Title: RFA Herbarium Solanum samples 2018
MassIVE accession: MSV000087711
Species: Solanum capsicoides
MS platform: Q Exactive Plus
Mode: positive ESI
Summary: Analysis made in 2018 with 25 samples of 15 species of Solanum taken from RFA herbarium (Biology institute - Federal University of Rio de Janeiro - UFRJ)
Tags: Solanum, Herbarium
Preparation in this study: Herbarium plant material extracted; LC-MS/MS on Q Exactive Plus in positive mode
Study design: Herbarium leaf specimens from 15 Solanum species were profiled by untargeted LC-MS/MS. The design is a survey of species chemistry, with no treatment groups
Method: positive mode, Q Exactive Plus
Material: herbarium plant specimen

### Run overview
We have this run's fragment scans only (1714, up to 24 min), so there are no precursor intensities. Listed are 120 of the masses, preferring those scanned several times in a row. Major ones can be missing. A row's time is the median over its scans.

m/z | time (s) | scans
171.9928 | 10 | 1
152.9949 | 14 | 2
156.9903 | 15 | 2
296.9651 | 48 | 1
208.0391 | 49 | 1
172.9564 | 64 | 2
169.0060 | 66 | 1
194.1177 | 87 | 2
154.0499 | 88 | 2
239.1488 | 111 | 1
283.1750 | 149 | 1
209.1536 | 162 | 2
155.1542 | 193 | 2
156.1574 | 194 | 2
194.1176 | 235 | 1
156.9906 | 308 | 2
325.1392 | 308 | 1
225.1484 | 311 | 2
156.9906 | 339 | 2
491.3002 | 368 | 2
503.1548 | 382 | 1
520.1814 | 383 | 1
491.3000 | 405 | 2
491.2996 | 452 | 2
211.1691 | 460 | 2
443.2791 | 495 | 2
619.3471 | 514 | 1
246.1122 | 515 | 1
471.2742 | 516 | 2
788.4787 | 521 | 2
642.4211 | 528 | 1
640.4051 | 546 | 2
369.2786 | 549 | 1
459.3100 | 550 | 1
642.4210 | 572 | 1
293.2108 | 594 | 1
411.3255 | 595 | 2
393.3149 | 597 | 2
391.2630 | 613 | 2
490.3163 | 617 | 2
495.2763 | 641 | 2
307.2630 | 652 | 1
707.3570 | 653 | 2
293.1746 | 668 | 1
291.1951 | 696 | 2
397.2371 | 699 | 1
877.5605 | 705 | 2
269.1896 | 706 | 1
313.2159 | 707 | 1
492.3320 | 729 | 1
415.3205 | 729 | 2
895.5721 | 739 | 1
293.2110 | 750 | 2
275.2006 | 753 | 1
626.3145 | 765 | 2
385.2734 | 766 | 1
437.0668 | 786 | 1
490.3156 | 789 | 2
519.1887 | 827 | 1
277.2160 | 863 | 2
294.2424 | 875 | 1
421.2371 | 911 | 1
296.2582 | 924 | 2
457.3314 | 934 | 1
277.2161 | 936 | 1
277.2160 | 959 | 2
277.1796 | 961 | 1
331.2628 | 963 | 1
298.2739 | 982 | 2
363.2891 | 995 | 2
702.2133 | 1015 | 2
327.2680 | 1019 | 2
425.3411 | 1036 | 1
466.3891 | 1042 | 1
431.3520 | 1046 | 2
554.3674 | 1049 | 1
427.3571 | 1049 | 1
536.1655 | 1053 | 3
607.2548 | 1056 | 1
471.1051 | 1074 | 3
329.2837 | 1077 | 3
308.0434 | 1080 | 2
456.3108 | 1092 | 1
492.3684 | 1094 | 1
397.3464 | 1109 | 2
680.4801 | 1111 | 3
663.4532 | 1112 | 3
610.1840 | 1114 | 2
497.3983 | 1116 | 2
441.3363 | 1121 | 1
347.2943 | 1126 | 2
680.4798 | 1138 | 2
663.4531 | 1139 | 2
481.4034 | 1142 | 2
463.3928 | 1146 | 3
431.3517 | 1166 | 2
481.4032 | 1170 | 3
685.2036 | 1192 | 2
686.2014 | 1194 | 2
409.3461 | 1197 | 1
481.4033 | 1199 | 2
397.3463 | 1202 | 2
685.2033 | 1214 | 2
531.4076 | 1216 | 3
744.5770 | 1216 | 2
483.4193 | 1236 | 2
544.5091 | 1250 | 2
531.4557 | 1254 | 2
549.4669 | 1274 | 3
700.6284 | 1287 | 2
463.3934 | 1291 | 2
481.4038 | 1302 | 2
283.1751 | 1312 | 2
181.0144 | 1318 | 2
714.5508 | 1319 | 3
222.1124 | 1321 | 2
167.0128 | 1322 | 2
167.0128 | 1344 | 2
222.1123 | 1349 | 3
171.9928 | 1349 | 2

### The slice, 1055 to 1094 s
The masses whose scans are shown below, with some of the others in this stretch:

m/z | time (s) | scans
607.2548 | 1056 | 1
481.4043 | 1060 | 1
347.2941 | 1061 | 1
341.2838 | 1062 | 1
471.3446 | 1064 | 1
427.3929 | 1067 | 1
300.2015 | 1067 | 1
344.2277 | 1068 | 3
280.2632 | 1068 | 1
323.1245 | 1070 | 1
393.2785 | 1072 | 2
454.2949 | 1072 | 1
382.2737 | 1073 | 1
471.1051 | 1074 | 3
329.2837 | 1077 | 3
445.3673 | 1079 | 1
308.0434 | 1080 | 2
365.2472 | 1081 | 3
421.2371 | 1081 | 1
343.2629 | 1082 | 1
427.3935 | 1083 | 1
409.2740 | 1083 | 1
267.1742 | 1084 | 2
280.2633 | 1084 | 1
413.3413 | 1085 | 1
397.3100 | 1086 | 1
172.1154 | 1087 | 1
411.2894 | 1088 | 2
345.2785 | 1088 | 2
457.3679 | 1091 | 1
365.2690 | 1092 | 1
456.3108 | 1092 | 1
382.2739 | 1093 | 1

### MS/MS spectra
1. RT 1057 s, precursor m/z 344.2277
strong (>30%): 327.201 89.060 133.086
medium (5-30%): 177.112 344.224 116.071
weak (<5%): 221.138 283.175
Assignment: C14H30O8, seen as [M+NH4]+; assigned to heptaethylene glycol, OCCOCCOCCOCCOCCOCCOCCO. (p = 0.94).
Fragment ions: m/z 89.060 C4H9O2+ (*CCOCCO); m/z 133.086 C6H13O3+ (*CCOCCOCCO); m/z 177.112 C8H17O4+ (*CCOCCOCCOCCO); m/z 327.201 C14H31O8+ (loss of NH3); m/z 344.224 precursor
Possible structures for C14H30O8 [M+NH4]+ (probability): heptaethylene glycol, OCCOCCOCCOCCOCCOCCOCCO, p=94%; other, p=6%

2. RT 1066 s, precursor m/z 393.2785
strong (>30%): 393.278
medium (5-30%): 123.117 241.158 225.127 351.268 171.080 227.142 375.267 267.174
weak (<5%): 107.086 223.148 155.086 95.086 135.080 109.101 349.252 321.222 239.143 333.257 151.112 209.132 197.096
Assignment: Ion formula C27H37O2+; adduct and structure open. (p = 0.98).
Fragment ions: m/z 95.086 C7H11+; m/z 107.086 C8H11+; m/z 109.101 C8H13+; m/z 123.117 C9H15+; m/z 135.080 C9H11O+; m/z 151.112 C10H15O+; m/z 155.086 C12H11+; m/z 171.080 C12H11O+; m/z 197.096 C14H13O+; m/z 209.132 C16H17+; m/z 223.148 C17H19+; m/z 225.127 C16H17O+; m/z 227.142 C16H19O+; m/z 239.143 C17H19O+; m/z 241.158 C17H21O+; m/z 267.174 C19H23O+; m/z 321.222 C23H29O+ (loss of C4H8O); m/z 333.257 C25H33+ (loss of C2H4O2); m/z 349.252 C25H33O+ (loss of C2H4O); m/z 351.268 C25H35O+ (loss of C2H2O); m/z 375.267 C27H35O+ (loss of H2O); m/z 393.278 precursor

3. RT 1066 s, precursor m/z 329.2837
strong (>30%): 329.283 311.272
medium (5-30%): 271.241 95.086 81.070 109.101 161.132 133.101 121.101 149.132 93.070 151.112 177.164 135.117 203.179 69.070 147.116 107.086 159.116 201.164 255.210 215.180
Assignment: Level 3: related to the [M+H-H2O]+ ion of 22R-hydroxycholesterol (LMST01010086), CC(C)CCC(O)C(C)C1CCC2C3CC=C4CC(O)CCC4(C)C3CCC12C, with -C4H8 (-56.0626 Da). Ion formula C23H37O+. The scaffold is a hypothesis.
Fragment ions: m/z 69.070 C5H9+; m/z 81.070 C6H9+; m/z 93.070 C7H9+; m/z 95.086 C7H11+; m/z 107.086 C8H11+; m/z 109.101 C8H13+; m/z 133.101 C10H13+; m/z 135.117 C10H15+; m/z 147.116 C11H15+; m/z 149.132 C11H17+; m/z 151.112 C10H15O+; m/z 159.116 C12H15+; m/z 161.132 C12H17+; m/z 177.164 C13H21+; m/z 201.164 C15H21+; m/z 203.179 C15H23+; m/z 215.180 C16H23+; m/z 255.210 C19H27+ (loss of C4H10O); m/z 311.272 C23H35+ (loss of H2O); m/z 329.283 precursor

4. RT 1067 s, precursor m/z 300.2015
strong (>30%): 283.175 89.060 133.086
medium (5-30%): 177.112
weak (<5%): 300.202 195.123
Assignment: C12H26O7, seen as [M+NH4]+; assigned to Hexaethylene glycol, OCCOCCOCCOCCOCCOCCO. (p = 0.94).
Fragment ions: m/z 89.060 C4H9O2+ (*CCOCCO); m/z 133.086 C6H13O3+ (*CCOCCOCCO); m/z 283.175 C12H27O7+ (loss of NH3); m/z 300.202 precursor
Possible structures for C12H26O7 [M+NH4]+ (probability): Hexaethylene glycol, OCCOCCOCCOCCOCCOCCO, p=94%; other, p=6%

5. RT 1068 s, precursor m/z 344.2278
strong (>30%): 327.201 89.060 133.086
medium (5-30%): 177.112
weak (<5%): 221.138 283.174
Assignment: C14H30O8, seen as [M+NH4]+; assigned to heptaethylene glycol, OCCOCCOCCOCCOCCOCCOCCO. (p = 0.94).
Fragment ions: m/z 89.060 C4H9O2+ (*CCOCCO); m/z 133.086 C6H13O3+ (*CCOCCOCCO); m/z 177.112 C8H17O4+ (*CCOCCOCCOCCO); m/z 327.201 C14H31O8+ (loss of NH3)
Possible structures for C14H30O8 [M+NH4]+ (probability): heptaethylene glycol, OCCOCCOCCOCCOCCOCCOCCO, p=94%; other, p=6%

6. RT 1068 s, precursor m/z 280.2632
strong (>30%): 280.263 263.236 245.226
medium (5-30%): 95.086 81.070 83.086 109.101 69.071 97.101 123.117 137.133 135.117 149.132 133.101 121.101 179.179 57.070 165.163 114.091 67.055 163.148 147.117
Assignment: Ion formula C18H34NO+; adduct and structure open. (p = 1.00).
Fragment ions: m/z 57.070 C4H9+; m/z 67.055 C5H7+; m/z 69.071 C5H9+; m/z 81.070 C6H9+; m/z 83.086 C6H11+; m/z 95.086 C7H11+; m/z 97.101 C7H13+; m/z 109.101 C8H13+; m/z 114.091 C6H12NO+; m/z 123.117 C9H15+; m/z 133.101 C10H13+; m/z 135.117 C10H15+; m/z 137.133 C10H17+; m/z 147.117 C11H15+; m/z 149.132 C11H17+; m/z 163.148 C12H19+; m/z 165.163 C12H21+; m/z 179.179 C13H23+; m/z 245.226 C18H29+ (loss of H2O + NH3); m/z 263.236 C18H31O+ (loss of NH3); m/z 280.263 precursor

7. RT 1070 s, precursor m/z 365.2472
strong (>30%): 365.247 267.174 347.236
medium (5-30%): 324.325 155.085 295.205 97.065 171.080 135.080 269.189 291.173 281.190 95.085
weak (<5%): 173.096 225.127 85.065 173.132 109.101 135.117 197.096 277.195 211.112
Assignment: Ion formula C25H33O2+; adduct and structure open. (p = 0.99).
Fragment ions: m/z 85.065 C5H9O+; m/z 95.085 C7H11+; m/z 97.065 C6H9O+; m/z 109.101 C8H13+; m/z 135.080 C9H11O+; m/z 135.117 C10H15+; m/z 155.085 C12H11+; m/z 171.080 C12H11O+; m/z 173.096 C12H13O+; m/z 173.132 C13H17+; m/z 197.096 C14H13O+; m/z 211.112 C15H15O+; m/z 225.127 C16H17O+; m/z 267.174 C19H23O+ (loss of C6H10O); m/z 269.189 C19H25O+ (loss of C6H8O); m/z 277.195 C21H25+ (loss of C4H8O2); m/z 281.190 C20H25O+ (loss of C5H8O); m/z 295.205 C21H27O+ (loss of C4H6O); m/z 347.236 C25H31O+ (loss of H2O); m/z 365.247 precursor

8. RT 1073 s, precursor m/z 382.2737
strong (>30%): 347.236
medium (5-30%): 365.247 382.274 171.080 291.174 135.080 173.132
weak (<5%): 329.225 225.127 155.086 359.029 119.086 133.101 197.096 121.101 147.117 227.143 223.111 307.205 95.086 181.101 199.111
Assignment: Ion formula C25H36NO2+; adduct and structure open. (p = 1.00).
Fragment ions: m/z 135.080 C9H11O+; m/z 155.086 C12H11+; m/z 171.080 C12H11O+; m/z 173.132 C13H17+; m/z 225.127 C16H17O+; m/z 329.225 C25H29+ (loss of 2 H2O + NH3); m/z 347.236 C25H31O+ (loss of H2O + NH3); m/z 365.247 C25H33O2+ (loss of NH3); m/z 382.274 precursor

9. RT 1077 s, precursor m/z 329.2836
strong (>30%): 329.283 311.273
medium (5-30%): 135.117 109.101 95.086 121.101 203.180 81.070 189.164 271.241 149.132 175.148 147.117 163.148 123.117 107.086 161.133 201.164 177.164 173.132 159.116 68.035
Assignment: Ion formula C23H37O+; adduct and structure open. (p = 0.99).
Fragment ions: m/z 81.070 C6H9+; m/z 95.086 C7H11+; m/z 107.086 C8H11+; m/z 109.101 C8H13+; m/z 123.117 C9H15+; m/z 135.117 C10H15+; m/z 147.117 C11H15+; m/z 149.132 C11H17+; m/z 159.116 C12H15+; m/z 161.133 C12H17+; m/z 163.148 C12H19+; m/z 173.132 C13H17+; m/z 175.148 C13H19+; m/z 177.164 C13H21+; m/z 189.164 C14H21+; m/z 201.164 C15H21+; m/z 203.180 C15H23+; m/z 271.241 C20H31+ (loss of C3H6O); m/z 311.273 C23H35+ (loss of H2O); m/z 329.283 precursor

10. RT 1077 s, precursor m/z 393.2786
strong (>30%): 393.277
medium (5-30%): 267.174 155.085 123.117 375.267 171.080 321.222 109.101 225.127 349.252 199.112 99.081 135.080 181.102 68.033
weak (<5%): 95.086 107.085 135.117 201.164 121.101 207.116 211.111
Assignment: Ion formula C27H37O2+; adduct and structure open. (p = 0.98).
Fragment ions: m/z 95.086 C7H11+; m/z 99.081 C6H11O+; m/z 107.085 C8H11+; m/z 109.101 C8H13+; m/z 123.117 C9H15+; m/z 135.080 C9H11O+; m/z 135.117 C10H15+; m/z 155.085 C12H11+; m/z 171.080 C12H11O+; m/z 181.102 C14H13+; m/z 199.112 C14H15O+; m/z 201.164 C15H21+; m/z 207.116 C16H15+; m/z 211.111 C15H15O+; m/z 225.127 C16H17O+; m/z 267.174 C19H23O+; m/z 321.222 C23H29O+ (loss of C4H8O); m/z 349.252 C25H33O+ (loss of C2H4O); m/z 375.267 C27H35O+ (loss of H2O); m/z 393.277 precursor

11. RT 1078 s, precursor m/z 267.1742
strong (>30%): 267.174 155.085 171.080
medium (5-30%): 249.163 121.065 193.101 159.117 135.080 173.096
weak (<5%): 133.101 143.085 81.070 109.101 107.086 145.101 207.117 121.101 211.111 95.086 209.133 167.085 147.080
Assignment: Ion formula C19H23O+; adduct and structure open. (p = 1.00).
Fragment ions: m/z 81.070 C6H9+; m/z 95.086 C7H11+; m/z 107.086 C8H11+; m/z 109.101 C8H13+; m/z 121.065 C8H9O+; m/z 133.101 C10H13+; m/z 135.080 C9H11O+; m/z 143.085 C11H11+; m/z 145.101 C11H13+; m/z 155.085 C12H11+; m/z 159.117 C12H15+; m/z 171.080 C12H11O+ (loss of C7H12); m/z 173.096 C12H13O+ (loss of C7H10); m/z 193.101 C15H13+ (loss of C4H10O); m/z 207.117 C16H15+ (loss of C3H8O); m/z 211.111 C15H15O+ (loss of C4H8); m/z 249.163 C19H21+ (loss of H2O); m/z 267.174 precursor

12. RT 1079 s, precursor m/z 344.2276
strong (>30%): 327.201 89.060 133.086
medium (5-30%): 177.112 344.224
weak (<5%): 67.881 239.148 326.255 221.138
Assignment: C14H30O8, seen as [M+NH4]+; assigned to heptaethylene glycol, OCCOCCOCCOCCOCCOCCOCCO. (p = 0.94).
Fragment ions: m/z 89.060 C4H9O2+ (*CCOCCO); m/z 133.086 C6H13O3+ (*CCOCCOCCO); m/z 177.112 C8H17O4+ (*CCOCCOCCOCCO); m/z 327.201 C14H31O8+ (loss of NH3); m/z 344.224 precursor
Possible structures for C14H30O8 [M+NH4]+ (probability): heptaethylene glycol, OCCOCCOCCOCCOCCOCCOCCO, p=94%; other, p=6%

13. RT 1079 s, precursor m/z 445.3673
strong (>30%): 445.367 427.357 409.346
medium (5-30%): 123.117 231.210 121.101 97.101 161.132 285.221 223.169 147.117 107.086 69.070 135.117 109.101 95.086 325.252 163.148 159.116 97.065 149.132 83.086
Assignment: Ion formula C29H49O3+; adduct and structure open. (p = 0.99).
Fragment ions: m/z 69.070 C5H9+; m/z 83.086 C6H11+; m/z 95.086 C7H11+; m/z 97.065 C6H9O+; m/z 97.101 C7H13+; m/z 107.086 C8H11+; m/z 109.101 C8H13+; m/z 123.117 C9H15+; m/z 135.117 C10H15+; m/z 147.117 C11H15+; m/z 149.132 C11H17+; m/z 159.116 C12H15+; m/z 161.132 C12H17+; m/z 163.148 C12H19+; m/z 223.169 C14H23O2+; m/z 231.210 C17H27+; m/z 285.221 C20H29O+; m/z 409.346 C29H45O+ (loss of 2 H2O); m/z 427.357 C29H47O2+ (loss of H2O); m/z 445.367 precursor

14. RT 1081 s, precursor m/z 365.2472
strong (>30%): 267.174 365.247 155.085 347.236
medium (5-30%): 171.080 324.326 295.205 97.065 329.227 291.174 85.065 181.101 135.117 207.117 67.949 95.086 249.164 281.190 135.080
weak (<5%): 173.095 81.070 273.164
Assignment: Ion formula C25H33O2+; adduct and structure open. (p = 0.99).
Fragment ions: m/z 81.070 C6H9+; m/z 85.065 C5H9O+; m/z 95.086 C7H11+; m/z 97.065 C6H9O+; m/z 135.080 C9H11O+; m/z 135.117 C10H15+; m/z 155.085 C12H11+; m/z 171.080 C12H11O+; m/z 181.101 C14H13+; m/z 207.117 C16H15+; m/z 249.164 C19H21+; m/z 267.174 C19H23O+ (loss of C6H10O); m/z 281.190 C20H25O+ (loss of C5H8O); m/z 291.174 C21H23O+ (loss of C4H10O); m/z 295.205 C21H27O+ (loss of C4H6O); m/z 329.227 C25H29+ (loss of 2 H2O); m/z 347.236 C25H31O+ (loss of H2O); m/z 365.247 precursor

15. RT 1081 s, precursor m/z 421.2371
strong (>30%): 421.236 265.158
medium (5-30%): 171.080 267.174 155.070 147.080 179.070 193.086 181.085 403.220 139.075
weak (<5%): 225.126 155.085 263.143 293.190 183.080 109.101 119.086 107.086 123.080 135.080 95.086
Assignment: Ion formula probably C27H33O4+. (p = 0.81).
Fragment ions: m/z 95.086 C7H11+; m/z 107.086 C8H11+; m/z 109.101 C8H13+; m/z 119.086 C9H11+; m/z 123.080 C8H11O+; m/z 135.080 C9H11O+; m/z 139.075 C8H11O2+; m/z 147.080 C10H11O+; m/z 155.070 C8H11O3+; m/z 155.085 C12H11+; m/z 171.080 C12H11O+; m/z 179.070 C10H11O3+; m/z 181.085 C10H13O3+; m/z 183.080 C13H11O+; m/z 193.086 C11H13O3+; m/z 225.126 C16H17O+; m/z 263.143 C19H19O+; m/z 265.158 C19H21O+; m/z 267.174 C19H23O+; m/z 293.190 C21H25O+; m/z 421.236 precursor

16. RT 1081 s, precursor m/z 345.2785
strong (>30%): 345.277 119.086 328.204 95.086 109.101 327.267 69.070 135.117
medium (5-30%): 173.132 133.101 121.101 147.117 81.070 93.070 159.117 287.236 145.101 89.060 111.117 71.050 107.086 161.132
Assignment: Ion formula C23H37O2+; adduct and structure open. (p = 0.99).
Fragment ions: m/z 69.070 C5H9+; m/z 71.050 C4H7O+; m/z 81.070 C6H9+; m/z 93.070 C7H9+; m/z 95.086 C7H11+; m/z 107.086 C8H11+; m/z 109.101 C8H13+; m/z 111.117 C8H15+; m/z 119.086 C9H11+; m/z 133.101 C10H13+; m/z 135.117 C10H15+; m/z 145.101 C11H13+; m/z 147.117 C11H15+; m/z 159.117 C12H15+; m/z 161.132 C12H17+; m/z 173.132 C13H17+; m/z 345.277 precursor

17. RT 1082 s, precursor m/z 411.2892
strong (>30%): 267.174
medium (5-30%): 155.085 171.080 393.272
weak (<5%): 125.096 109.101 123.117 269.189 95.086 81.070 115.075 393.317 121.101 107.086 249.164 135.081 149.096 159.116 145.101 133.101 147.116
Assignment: Ion formula C27H39O3+; adduct and structure open. (p = 1.00).
Fragment ions: m/z 125.096 C8H13O+; m/z 155.085 C12H11+; m/z 171.080 C12H11O+; m/z 267.174 C19H23O+

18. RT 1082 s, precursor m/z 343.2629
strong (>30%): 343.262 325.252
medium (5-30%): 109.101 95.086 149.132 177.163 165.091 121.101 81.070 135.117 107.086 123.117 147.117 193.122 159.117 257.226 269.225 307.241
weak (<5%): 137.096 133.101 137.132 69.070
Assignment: Ion formula C23H35O2+; adduct and structure open. (p = 0.99).
Fragment ions: m/z 69.070 C5H9+; m/z 81.070 C6H9+; m/z 95.086 C7H11+; m/z 107.086 C8H11+; m/z 109.101 C8H13+; m/z 123.117 C9H15+; m/z 133.101 C10H13+; m/z 135.117 C10H15+; m/z 137.096 C9H13O+; m/z 137.132 C10H17+; m/z 147.117 C11H15+; m/z 149.132 C11H17+; m/z 159.117 C12H15+; m/z 165.091 C10H13O2+; m/z 177.163 C13H21+; m/z 193.122 C12H17O2+; m/z 257.226 C19H29+ (loss of C4H6O2); m/z 307.241 C23H31+ (loss of 2 H2O); m/z 325.252 C23H33O+ (loss of H2O); m/z 343.262 precursor

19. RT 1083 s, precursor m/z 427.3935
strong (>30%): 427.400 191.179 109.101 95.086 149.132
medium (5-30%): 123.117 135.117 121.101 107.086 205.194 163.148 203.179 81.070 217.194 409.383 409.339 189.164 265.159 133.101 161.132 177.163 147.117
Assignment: Level 3: C30H50O | [M+H]+ | lanosterol or isomer | C12(C)CCC(O)C(C)(C)C1CCC1=C2CCC2(C)C(C(C)CCC=C(C)C)CCC12C.
Fragment ions: m/z 95.086 C7H11+; m/z 107.086 C8H11+; m/z 109.101 C8H13+; m/z 123.117 C9H15+; m/z 133.101 C10H13+; m/z 135.117 C10H15+; m/z 147.117 C11H15+; m/z 149.132 C11H17+; m/z 161.132 C12H17+; m/z 163.148 C12H19+; m/z 177.163 C13H21+; m/z 189.164 C14H21+; m/z 191.179 C14H23+; m/z 203.179 C15H23+; m/z 205.194 C15H25+; m/z 217.194 C16H25+; m/z 409.383 C30H49+ (loss of H2O)

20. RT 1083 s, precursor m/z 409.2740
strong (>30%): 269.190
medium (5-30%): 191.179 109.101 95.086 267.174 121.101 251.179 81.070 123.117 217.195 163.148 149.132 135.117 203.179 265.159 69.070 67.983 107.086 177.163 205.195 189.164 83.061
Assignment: Ion formula probably C27H37O3+. (p = 0.58).
Fragment ions: m/z 69.070 C5H9+; m/z 81.070 C6H9+; m/z 95.086 C7H11+; m/z 107.086 C8H11+; m/z 109.101 C8H13+; m/z 123.117 C9H15+; m/z 135.117 C10H15+; m/z 149.132 C11H17+; m/z 163.148 C12H19+; m/z 177.163 C13H21+; m/z 189.164 C14H21+; m/z 191.179 C14H23+; m/z 203.179 C15H23+; m/z 205.195 C15H25+; m/z 217.195 C16H25+; m/z 251.179 C19H23+; m/z 265.159 C19H21O+; m/z 267.174 C19H23O+; m/z 269.190 C19H25O+

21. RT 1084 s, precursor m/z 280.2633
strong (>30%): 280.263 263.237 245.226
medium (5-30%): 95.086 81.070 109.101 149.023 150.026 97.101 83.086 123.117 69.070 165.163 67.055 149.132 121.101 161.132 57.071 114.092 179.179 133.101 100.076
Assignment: Ion formula C18H34NO+; adduct and structure open. (p = 0.97).
Fragment ions: m/z 57.071 C4H9+; m/z 67.055 C5H7+; m/z 69.070 C5H9+; m/z 81.070 C6H9+; m/z 83.086 C6H11+; m/z 95.086 C7H11+; m/z 97.101 C7H13+; m/z 100.076 C5H10NO+; m/z 109.101 C8H13+; m/z 114.092 C6H12NO+; m/z 123.117 C9H15+; m/z 133.101 C10H13+; m/z 149.132 C11H17+; m/z 165.163 C12H21+; m/z 179.179 C13H23+; m/z 245.226 C18H29+ (loss of H2O + NH3); m/z 263.237 C18H31O+ (loss of NH3); m/z 280.263 precursor

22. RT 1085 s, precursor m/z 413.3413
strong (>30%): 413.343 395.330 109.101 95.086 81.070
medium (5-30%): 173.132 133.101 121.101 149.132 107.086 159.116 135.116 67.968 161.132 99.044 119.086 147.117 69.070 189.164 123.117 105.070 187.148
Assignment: Ion formula C28H45O2+; adduct and structure open. (p = 1.00).
Fragment ions: m/z 69.070 C5H9+; m/z 81.070 C6H9+; m/z 95.086 C7H11+; m/z 99.044 C5H7O2+; m/z 105.070 C8H9+; m/z 107.086 C8H11+; m/z 109.101 C8H13+; m/z 119.086 C9H11+; m/z 123.117 C9H15+; m/z 133.101 C10H13+; m/z 135.116 C10H15+; m/z 147.117 C11H15+; m/z 149.132 C11H17+; m/z 159.116 C12H15+; m/z 161.132 C12H17+; m/z 173.132 C13H17+; m/z 187.148 C14H19+; m/z 189.164 C14H21+; m/z 395.330 C28H43O+ (loss of H2O); m/z 413.343 precursor
Possible structures for C28H44O2 [M+H]+ (probability): 1alpha-hydroxyvitamin D2, C=C1C(=CC=C2CCCC3(C)C2CCC3C(C)C=CC(C)C(C)C)CC(O)CC1O, p=5%; 3beta-hydroxyergosta-8,24(28)-dien-7-one, C=C(CCC(C)C1CCC2C3=C(CCC21C)C1(C)CCC(O)CC1CC3=O)C(C)C, p=5%; other, p=90%

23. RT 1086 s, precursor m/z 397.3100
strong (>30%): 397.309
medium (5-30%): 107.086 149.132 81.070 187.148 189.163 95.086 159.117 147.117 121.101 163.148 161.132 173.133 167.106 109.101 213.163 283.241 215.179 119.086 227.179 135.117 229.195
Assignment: Ion formula C27H41O2+; adduct and structure open. (p = 0.98).
Fragment ions: m/z 81.070 C6H9+; m/z 95.086 C7H11+; m/z 107.086 C8H11+; m/z 109.101 C8H13+; m/z 119.086 C9H11+; m/z 135.117 C10H15+; m/z 147.117 C11H15+; m/z 149.132 C11H17+; m/z 159.117 C12H15+; m/z 161.132 C12H17+; m/z 163.148 C12H19+; m/z 167.106 C10H15O2+; m/z 173.133 C13H17+; m/z 187.148 C14H19+; m/z 189.163 C14H21+; m/z 213.163 C16H21+; m/z 215.179 C16H23+; m/z 227.179 C17H23+; m/z 229.195 C17H25+; m/z 283.241 C21H31+; m/z 397.309 precursor

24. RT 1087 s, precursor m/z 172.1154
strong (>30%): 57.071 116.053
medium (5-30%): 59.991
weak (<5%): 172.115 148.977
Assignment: C9H18NS+; most likely C9H17NS as [M+H]+. No structure assigned. (p = 0.96).
Fragment ions: m/z 57.071 C4H9+; m/z 59.991 CH2NS+; m/z 116.053 C5H10NS+ (loss of C4H8); m/z 172.115 precursor
Possible structures for C9H17NS [M+H]+ (probability): 1-isothiocyanato-2,4,4-trimethylpentane, CC(CN=C=S)CC(C)(C)C, p=14%; CC(C)CCCCCN=C=S (in silico), p=7%; 1-isothiocyanatooctane, CCCCCCCCN=C=S, p=5%; other, p=74%

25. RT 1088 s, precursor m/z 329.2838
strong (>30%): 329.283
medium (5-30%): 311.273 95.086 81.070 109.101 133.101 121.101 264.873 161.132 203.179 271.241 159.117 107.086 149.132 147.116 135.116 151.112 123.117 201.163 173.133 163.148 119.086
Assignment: Ion formula C23H37O+; adduct and structure open. (p = 0.99).
Fragment ions: m/z 81.070 C6H9+; m/z 95.086 C7H11+; m/z 107.086 C8H11+; m/z 109.101 C8H13+; m/z 119.086 C9H11+; m/z 123.117 C9H15+; m/z 133.101 C10H13+; m/z 135.116 C10H15+; m/z 147.116 C11H15+; m/z 149.132 C11H17+; m/z 151.112 C10H15O+; m/z 159.117 C12H15+; m/z 161.132 C12H17+; m/z 163.148 C12H19+; m/z 173.133 C13H17+; m/z 201.163 C15H21+; m/z 203.179 C15H23+; m/z 271.241 C20H31+ (loss of C3H6O); m/z 311.273 C23H35+ (loss of H2O); m/z 329.283 precursor

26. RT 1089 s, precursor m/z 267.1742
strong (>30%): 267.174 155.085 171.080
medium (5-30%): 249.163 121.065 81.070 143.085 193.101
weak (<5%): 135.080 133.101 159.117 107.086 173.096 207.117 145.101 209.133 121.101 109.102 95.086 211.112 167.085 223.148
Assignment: Ion formula C19H23O+; adduct and structure open. (p = 1.00). Class: Steroids and steroid derivatives.
Fragment ions: m/z 81.070 C6H9+; m/z 107.086 C8H11+; m/z 121.065 C8H9O+; m/z 133.101 C10H13+; m/z 135.080 C9H11O+; m/z 143.085 C11H11+; m/z 145.101 C11H13+; m/z 155.085 C12H11+; m/z 159.117 C12H15+; m/z 171.080 C12H11O+ (loss of C7H12); m/z 173.096 C12H13O+ (loss of C7H10); m/z 193.101 C15H13+ (loss of C4H10O); m/z 207.117 C16H15+ (loss of C3H8O); m/z 249.163 C19H21+ (loss of H2O); m/z 267.174 precursor

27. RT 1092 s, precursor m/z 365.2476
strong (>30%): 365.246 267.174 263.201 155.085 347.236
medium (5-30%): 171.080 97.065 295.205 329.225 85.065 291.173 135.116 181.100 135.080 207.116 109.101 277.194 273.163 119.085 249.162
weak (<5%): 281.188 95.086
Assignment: Ion formula C25H33O2+; adduct and structure open. (p = 0.99).
Fragment ions: m/z 85.065 C5H9O+; m/z 95.086 C7H11+; m/z 97.065 C6H9O+; m/z 109.101 C8H13+; m/z 119.085 C9H11+; m/z 135.080 C9H11O+; m/z 135.116 C10H15+; m/z 155.085 C12H11+; m/z 171.080 C12H11O+; m/z 181.100 C14H13+; m/z 207.116 C16H15+; m/z 263.201 C17H27O2+; m/z 267.174 C19H23O+ (loss of C6H10O); m/z 295.205 C21H27O+ (loss of C4H6O); m/z 329.225 C25H29+ (loss of 2 H2O); m/z 347.236 C25H31O+ (loss of H2O); m/z 365.246 precursor

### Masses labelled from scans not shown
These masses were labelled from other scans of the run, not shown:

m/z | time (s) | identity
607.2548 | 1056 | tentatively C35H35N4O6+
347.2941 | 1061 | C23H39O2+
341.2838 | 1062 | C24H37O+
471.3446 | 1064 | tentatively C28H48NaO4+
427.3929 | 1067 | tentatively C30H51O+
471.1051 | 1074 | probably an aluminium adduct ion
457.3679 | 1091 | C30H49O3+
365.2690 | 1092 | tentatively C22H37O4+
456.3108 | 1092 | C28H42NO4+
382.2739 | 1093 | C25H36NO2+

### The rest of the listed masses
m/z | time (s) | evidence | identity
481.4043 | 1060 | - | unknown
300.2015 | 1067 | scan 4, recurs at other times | Hexaethylene glycol, C12H26O7 [M+NH4]+, usually a lab contaminant (perhaps background, or a peak's tail)
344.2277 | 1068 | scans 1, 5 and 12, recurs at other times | heptaethylene glycol, C14H30O8 [M+NH4]+, usually a lab contaminant (perhaps background, or a peak's tail)
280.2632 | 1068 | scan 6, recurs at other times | C18H34NO+ (perhaps background, or a peak's tail)
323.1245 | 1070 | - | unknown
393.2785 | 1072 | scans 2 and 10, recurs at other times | C27H37O2+ (perhaps background, or a peak's tail)
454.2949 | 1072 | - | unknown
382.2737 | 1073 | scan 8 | C25H36NO2+
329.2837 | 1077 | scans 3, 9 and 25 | C23H37O+
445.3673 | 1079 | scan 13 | C29H49O3+
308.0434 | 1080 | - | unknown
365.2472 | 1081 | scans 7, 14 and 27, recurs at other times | C25H33O2+ (perhaps background, or a peak's tail)
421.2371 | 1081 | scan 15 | tentatively C27H33O4+
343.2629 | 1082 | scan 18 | C23H35O2+
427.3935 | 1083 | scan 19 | tentatively lanosterol or an isomer, C30H50O [M+H]+
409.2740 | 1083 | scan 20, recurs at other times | tentatively C27H37O3+ (perhaps background, or a peak's tail)
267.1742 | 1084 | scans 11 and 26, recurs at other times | C19H23O+ (perhaps background, or a peak's tail)
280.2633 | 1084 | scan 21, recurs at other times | C18H34NO+ (perhaps background, or a peak's tail)
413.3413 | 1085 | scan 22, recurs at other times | C28H45O2+ (perhaps background, or a peak's tail)
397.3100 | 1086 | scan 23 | C27H41O2+
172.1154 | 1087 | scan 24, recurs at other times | probably C9H17NS [M+H]+ (perhaps background, or a peak's tail)
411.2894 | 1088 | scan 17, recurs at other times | C27H39O3+ (perhaps background, or a peak's tail)
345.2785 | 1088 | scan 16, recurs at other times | C23H37O2+ (perhaps background, or a peak's tail)